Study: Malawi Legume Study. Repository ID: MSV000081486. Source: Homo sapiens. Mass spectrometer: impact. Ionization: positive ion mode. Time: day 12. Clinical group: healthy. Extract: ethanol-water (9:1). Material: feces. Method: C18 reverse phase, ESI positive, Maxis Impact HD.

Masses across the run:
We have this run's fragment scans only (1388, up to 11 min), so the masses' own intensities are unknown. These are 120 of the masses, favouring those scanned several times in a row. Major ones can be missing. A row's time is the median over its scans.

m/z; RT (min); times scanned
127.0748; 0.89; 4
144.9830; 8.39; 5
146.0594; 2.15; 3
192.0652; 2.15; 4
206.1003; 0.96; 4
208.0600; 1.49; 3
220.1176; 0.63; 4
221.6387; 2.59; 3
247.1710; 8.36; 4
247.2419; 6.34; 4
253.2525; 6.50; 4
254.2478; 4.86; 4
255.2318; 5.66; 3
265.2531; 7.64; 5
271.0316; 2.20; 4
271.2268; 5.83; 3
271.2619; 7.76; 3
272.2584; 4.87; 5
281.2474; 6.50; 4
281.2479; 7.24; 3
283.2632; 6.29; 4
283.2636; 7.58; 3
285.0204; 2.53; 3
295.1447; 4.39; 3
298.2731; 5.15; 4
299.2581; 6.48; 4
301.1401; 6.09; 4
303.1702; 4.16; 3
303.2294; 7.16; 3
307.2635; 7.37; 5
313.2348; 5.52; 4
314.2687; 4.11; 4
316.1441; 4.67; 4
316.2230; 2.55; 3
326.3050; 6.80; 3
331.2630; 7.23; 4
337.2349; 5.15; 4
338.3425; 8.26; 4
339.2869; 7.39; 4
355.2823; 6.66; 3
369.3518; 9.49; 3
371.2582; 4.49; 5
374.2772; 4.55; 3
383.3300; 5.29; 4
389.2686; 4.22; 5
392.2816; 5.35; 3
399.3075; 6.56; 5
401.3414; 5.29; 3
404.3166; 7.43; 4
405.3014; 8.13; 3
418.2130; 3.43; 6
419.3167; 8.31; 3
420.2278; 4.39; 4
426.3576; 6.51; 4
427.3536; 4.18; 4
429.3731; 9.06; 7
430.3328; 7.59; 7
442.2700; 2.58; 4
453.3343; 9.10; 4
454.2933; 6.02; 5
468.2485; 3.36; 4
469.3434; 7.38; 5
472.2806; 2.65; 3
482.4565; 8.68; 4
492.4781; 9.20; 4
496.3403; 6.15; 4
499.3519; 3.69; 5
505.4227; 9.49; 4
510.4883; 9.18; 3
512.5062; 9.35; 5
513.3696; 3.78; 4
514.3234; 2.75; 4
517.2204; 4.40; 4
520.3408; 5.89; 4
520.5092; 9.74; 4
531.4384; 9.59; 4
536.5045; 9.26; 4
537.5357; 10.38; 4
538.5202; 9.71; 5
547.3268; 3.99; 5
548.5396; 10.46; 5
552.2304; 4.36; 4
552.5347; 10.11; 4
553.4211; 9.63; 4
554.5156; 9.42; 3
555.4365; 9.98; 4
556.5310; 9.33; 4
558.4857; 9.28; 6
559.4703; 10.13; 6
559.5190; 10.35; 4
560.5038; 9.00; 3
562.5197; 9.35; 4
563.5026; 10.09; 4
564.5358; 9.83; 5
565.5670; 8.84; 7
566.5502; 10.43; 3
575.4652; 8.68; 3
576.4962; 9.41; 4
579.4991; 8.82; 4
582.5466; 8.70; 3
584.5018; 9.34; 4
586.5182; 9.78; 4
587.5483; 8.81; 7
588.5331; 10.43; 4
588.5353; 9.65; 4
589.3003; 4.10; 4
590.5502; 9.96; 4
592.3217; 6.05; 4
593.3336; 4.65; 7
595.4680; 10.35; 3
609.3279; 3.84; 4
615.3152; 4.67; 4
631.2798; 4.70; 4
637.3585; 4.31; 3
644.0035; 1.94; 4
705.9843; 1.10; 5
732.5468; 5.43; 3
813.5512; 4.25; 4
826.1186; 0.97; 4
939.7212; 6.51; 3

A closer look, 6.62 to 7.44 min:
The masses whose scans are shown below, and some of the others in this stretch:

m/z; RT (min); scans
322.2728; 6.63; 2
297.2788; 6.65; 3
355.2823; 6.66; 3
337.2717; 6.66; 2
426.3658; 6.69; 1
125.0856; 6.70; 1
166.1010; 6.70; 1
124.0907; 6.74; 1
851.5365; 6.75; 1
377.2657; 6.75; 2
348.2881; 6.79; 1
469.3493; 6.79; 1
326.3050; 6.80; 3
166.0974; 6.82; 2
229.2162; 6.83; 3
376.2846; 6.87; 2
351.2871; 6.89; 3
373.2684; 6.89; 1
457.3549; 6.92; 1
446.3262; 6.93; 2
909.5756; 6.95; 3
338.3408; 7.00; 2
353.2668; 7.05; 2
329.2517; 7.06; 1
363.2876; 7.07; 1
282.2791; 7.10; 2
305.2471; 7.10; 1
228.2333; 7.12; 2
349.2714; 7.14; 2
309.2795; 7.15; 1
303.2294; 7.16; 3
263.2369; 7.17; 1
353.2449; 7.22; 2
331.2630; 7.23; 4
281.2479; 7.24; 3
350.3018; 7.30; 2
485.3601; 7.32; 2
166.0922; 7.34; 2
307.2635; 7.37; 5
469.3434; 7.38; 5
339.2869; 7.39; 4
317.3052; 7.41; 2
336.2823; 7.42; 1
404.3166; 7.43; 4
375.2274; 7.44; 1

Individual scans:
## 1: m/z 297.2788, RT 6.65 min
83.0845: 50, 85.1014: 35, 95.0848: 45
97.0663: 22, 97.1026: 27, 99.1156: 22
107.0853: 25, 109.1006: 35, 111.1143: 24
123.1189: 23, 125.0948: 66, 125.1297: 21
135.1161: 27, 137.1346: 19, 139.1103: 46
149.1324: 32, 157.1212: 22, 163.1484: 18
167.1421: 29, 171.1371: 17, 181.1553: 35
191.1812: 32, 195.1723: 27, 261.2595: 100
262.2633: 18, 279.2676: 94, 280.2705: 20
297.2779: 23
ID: Ion formula C19H37O2+; adduct and structure open. A better scan would help confirm this. Estimated probability 0.96.

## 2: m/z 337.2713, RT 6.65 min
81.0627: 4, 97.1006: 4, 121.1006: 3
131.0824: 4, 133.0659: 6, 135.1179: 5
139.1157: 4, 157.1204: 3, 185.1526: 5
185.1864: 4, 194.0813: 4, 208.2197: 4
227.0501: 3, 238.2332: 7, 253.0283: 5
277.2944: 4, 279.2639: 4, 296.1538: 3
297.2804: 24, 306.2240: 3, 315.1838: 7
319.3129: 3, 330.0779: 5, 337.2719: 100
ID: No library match. No formula scored well. By mass alone: 121.1006 C9H13+, 97.1006 C7H13+.

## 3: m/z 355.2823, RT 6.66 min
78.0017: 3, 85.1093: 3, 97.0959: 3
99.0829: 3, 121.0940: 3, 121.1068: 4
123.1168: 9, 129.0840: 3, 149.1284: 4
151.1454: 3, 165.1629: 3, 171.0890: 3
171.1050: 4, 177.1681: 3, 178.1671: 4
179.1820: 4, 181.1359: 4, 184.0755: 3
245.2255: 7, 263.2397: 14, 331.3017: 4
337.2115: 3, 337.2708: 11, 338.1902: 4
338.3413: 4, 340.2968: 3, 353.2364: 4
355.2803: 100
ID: Ion formula probably C19H40NaO4+. This ion alone may not settle the call.

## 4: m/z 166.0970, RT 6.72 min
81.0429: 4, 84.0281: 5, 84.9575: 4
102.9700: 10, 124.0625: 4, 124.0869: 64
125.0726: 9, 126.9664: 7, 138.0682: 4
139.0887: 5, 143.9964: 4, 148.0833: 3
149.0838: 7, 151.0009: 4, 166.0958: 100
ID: Likely formula C8H11N3O ([M+H]+, ion C8H12N3O+). A better scan would help confirm this. Estimated probability 0.92.

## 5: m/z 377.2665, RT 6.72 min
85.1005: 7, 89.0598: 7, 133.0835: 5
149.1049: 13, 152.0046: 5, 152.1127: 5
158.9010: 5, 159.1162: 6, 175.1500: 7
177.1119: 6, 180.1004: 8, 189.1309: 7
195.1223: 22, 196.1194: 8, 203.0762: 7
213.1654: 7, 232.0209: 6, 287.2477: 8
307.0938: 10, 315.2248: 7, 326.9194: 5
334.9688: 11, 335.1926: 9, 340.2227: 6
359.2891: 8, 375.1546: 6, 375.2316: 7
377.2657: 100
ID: Ion formula probably C21H38NaO4+. A better scan would help confirm this.

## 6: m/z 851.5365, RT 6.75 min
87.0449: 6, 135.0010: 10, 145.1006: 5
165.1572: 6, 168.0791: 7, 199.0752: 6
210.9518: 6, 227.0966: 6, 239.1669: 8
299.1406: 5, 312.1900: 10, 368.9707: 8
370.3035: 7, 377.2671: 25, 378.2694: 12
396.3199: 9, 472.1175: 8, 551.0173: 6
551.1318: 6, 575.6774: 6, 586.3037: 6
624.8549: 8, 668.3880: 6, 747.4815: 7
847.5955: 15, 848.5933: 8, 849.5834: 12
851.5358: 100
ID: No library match. No formula scored well. By mass alone: 145.1006 C11H13+.

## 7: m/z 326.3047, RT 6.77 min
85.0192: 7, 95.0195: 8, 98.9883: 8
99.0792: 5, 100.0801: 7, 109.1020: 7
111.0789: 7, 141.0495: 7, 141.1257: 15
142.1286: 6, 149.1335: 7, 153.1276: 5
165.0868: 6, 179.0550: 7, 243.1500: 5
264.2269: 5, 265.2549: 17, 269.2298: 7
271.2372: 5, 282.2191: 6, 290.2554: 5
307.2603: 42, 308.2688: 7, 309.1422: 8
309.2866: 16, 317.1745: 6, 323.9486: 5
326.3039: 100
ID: Assigned ions: 153.1276 C10H17O+, 99.0792 C6H11O+. Ion formula probably C20H40NO2+.

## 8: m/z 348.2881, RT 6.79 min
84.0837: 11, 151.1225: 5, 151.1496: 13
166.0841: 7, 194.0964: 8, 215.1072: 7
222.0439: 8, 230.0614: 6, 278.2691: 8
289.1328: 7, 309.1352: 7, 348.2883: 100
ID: Ion formula probably C22H38NO2+. A better scan would help confirm this.

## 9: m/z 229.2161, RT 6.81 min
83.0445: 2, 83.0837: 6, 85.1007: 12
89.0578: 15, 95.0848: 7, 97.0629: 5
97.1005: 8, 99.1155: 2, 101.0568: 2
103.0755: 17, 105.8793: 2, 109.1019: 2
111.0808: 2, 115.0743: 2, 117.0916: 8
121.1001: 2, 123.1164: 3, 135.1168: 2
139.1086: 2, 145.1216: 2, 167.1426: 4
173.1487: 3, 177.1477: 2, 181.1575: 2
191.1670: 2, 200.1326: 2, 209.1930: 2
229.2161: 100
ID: Ion formula C14H29O2+; adduct and structure open. Estimated probability 0.98. Class: Fatty Acyls. A better scan would help confirm this.

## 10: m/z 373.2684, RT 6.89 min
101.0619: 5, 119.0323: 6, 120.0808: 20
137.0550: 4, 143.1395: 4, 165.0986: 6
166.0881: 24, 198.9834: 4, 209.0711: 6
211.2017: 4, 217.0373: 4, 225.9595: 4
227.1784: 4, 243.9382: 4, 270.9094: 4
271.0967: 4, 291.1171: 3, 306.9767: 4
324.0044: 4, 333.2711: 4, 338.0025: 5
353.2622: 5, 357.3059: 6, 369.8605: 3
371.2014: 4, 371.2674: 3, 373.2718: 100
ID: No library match. No formula scored well. Losses from the precursor: HF to 353.2622. By mass alone: 120.0808 C8H10N+.

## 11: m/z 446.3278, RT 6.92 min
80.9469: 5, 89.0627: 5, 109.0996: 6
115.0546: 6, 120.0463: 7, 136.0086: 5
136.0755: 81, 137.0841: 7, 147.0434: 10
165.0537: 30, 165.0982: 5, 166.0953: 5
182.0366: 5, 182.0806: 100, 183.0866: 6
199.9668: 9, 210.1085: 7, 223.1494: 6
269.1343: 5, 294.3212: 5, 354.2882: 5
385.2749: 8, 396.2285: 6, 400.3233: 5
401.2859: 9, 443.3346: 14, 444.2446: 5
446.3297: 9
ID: Ion formula C27H44NO4+; adduct and structure open. Estimated probability 0.99. Class: Carboxylic acids and derivatives.

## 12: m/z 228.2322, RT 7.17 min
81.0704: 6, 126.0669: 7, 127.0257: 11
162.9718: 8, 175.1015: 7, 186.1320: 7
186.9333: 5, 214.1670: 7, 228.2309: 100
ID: Ion formula probably C14H30NO+.

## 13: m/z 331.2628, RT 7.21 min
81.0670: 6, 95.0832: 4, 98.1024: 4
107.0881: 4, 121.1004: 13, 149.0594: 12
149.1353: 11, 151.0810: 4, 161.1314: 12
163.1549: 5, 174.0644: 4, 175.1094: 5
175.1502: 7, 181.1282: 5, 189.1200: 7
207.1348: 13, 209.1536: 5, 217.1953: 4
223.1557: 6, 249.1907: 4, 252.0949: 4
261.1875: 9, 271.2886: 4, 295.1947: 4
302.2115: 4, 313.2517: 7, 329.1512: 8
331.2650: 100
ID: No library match. No formula scored well. Losses from the precursor: H2O to 313.2517. By mass alone: 161.1314 C12H17+, 121.1004 C9H13+.

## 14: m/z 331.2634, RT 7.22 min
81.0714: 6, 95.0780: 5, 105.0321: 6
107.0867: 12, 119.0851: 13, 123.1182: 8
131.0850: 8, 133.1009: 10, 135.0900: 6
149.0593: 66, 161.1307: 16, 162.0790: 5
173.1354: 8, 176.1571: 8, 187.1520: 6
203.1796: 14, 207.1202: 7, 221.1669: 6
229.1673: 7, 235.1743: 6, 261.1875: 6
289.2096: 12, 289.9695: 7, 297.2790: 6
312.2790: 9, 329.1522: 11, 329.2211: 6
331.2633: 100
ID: Likely formula C22H34O2 ([M+H]+, ion C22H35O2+). Estimated probability 0.71.
Possible structures for C22H34O2 [M+H]+ (probability): 16-Kauren-19-ol acetate, C=C1CC23CCC4C(C)(COC(C)=O)CCCC4(C)C2CCC1C3 0.14; C=CC(C)=CCC1C(=C)CCC2C(C)(COC(C)=O)CCCC12C 0.06; something else 0.80

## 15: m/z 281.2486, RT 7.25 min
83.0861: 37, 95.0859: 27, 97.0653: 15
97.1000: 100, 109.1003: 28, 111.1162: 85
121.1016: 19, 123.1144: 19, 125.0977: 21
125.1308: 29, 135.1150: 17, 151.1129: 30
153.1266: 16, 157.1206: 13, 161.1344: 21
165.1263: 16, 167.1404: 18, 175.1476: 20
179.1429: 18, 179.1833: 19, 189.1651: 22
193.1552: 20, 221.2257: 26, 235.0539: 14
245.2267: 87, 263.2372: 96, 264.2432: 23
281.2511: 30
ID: Ion formula probably C18H33O2+. A better scan would help confirm this.

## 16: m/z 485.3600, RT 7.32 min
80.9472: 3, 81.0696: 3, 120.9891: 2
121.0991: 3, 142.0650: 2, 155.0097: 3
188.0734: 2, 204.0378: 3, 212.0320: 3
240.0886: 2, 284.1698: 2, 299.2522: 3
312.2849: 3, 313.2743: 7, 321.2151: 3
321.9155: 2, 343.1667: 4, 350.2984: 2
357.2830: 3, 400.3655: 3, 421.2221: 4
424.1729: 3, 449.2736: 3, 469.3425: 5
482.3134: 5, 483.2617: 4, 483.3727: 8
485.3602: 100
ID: Ion formula C29H50NaO4+; adduct and structure open. This ion alone may not settle the call.

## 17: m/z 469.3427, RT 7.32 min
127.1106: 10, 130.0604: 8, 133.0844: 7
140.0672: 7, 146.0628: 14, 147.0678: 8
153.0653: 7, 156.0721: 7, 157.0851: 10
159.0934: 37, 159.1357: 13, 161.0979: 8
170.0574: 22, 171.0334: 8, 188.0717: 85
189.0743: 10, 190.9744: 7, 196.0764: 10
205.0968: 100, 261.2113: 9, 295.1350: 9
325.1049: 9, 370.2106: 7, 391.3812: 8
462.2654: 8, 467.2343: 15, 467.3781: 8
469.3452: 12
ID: Assigned ions: 205.0968 C11H13N2O2+, 157.0851 C8H13O3+, 127.1106 C8H15O+. Likely the lipid FA 18:1 amide of tryptophan (C29H44N2O3, [M+H]+).

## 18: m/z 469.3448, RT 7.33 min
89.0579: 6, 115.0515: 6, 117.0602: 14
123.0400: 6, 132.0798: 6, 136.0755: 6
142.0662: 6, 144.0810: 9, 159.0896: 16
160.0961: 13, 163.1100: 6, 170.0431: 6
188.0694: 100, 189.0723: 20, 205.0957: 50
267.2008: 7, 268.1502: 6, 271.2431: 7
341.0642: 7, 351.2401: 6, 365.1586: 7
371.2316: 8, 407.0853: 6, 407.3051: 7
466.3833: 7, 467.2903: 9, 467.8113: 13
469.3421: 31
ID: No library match. No formula scored well. By mass alone: 160.0961 C7H14NO3+, 136.0755 C8H10NO+, 132.0798 C9H10N+.

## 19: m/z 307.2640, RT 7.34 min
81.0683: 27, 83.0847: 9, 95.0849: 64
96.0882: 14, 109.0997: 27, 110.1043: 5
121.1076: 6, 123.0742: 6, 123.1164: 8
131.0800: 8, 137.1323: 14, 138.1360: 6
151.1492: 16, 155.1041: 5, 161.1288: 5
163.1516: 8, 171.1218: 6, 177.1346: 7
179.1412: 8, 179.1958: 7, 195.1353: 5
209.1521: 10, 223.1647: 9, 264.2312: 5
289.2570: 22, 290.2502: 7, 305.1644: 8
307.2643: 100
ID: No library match. No formula scored well. By mass alone: 137.1323 C10H17+, 123.1164 C9H15+, 95.0849 C7H11+, 83.0847 C6H11+.

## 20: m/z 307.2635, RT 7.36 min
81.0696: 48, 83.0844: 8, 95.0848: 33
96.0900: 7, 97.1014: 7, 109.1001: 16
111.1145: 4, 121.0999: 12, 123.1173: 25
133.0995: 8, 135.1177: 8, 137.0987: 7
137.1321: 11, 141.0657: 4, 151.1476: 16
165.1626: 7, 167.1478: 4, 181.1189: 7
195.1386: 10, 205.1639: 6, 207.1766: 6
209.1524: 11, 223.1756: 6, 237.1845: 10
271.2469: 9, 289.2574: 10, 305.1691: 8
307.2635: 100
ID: Assigned product ions: 151.1476 C11H19+, 123.1173 C9H15+, 121.0999 C9H13+, 109.1001 C8H13+, 95.0848 C7H11+, 81.0696 C6H9+. Likely formula C20H34O2 ([M+H]+, ion C20H35O2+). Estimated probability 0.79.

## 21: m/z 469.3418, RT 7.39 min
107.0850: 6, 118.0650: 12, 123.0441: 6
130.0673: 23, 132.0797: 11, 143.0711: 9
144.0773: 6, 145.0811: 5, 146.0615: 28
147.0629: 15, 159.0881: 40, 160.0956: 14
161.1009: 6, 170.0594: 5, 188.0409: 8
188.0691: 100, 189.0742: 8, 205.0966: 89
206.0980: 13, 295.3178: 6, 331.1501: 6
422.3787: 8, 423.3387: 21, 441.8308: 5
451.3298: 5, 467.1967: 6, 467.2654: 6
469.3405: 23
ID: Likely formula C29H44N2O3 ([M+H]+, ion C29H45N2O3+). Estimated probability 0.93. Class: Carboxylic acids and derivatives.

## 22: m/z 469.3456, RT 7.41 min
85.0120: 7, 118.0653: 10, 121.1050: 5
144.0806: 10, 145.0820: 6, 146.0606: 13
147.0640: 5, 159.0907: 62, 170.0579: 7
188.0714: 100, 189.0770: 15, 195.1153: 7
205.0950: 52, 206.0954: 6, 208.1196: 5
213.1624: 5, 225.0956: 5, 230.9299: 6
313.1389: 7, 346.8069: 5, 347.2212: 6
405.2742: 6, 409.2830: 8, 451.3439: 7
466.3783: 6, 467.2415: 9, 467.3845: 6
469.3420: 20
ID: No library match. No formula scored well. By mass alone: 159.0907 C10H11N2+, 144.0806 C10H10N+, 118.0653 C8H8N+.

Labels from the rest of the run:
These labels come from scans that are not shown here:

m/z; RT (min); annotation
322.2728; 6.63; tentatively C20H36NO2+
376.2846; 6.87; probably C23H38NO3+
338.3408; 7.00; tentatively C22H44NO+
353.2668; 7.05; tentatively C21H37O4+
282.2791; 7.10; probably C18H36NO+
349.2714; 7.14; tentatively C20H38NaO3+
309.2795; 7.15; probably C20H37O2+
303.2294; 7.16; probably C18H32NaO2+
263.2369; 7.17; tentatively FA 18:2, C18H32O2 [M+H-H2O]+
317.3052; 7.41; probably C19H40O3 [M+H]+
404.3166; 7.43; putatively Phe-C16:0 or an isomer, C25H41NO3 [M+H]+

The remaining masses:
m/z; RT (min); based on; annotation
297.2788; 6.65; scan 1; probably C19H37O2+
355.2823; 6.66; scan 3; tentatively C19H40NaO4+
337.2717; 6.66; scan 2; unlabelled
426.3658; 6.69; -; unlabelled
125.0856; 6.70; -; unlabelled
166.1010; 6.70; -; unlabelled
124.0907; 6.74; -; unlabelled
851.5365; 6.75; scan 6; unlabelled
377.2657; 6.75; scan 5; tentatively C21H38NaO4+
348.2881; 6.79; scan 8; tentatively C22H38NO2+
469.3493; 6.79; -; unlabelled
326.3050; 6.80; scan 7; tentatively C20H40NO2+
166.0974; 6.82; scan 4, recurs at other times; probably C8H11N3O [M+H]+ (perhaps background, or a peak's tail)
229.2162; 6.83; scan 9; probably C14H29O2+
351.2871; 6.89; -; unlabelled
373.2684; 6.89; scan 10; unlabelled
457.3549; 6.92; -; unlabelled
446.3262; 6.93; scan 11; C27H44NO4+
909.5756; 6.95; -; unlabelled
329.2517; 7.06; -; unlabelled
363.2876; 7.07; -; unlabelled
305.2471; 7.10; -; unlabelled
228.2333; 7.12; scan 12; tentatively C14H30NO+
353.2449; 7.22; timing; probably [M+Na]+ of the molecule that gives 331.2630 (C22H34O2)
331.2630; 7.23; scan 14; probably C22H34O2 [M+H]+
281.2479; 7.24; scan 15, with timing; probably [M+H]+ of the molecule that gives 263.2369 (tentatively FA 18:2)
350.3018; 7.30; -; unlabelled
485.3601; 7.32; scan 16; probably C29H50NaO4+
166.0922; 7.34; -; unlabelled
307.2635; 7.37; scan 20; probably C20H34O2 [M+H]+
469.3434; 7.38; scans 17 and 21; likely FA 18:1 amide of tryptophan, C29H44N2O3 [M+H]+
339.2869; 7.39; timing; probably [M+Na]+ of the molecule that gives 317.3052 (C19H40O3)
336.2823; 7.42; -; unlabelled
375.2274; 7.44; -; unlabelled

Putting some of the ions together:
- At 7.17 min, 2 masses probably come from one molecule, tentatively FA 18:2 (C18H32O2): 263.2369 [M+H-H2O]+ and 281.2479 [M+H]+.
- At 7.23 min, 2 masses probably come from one molecule, C22H34O2: 331.2630 [M+H]+ and 353.2449 [M+Na]+.
- At 7.41 min, 2 masses probably come from one molecule, C19H40O3: 317.3052 [M+H]+ and 339.2869 [M+Na]+.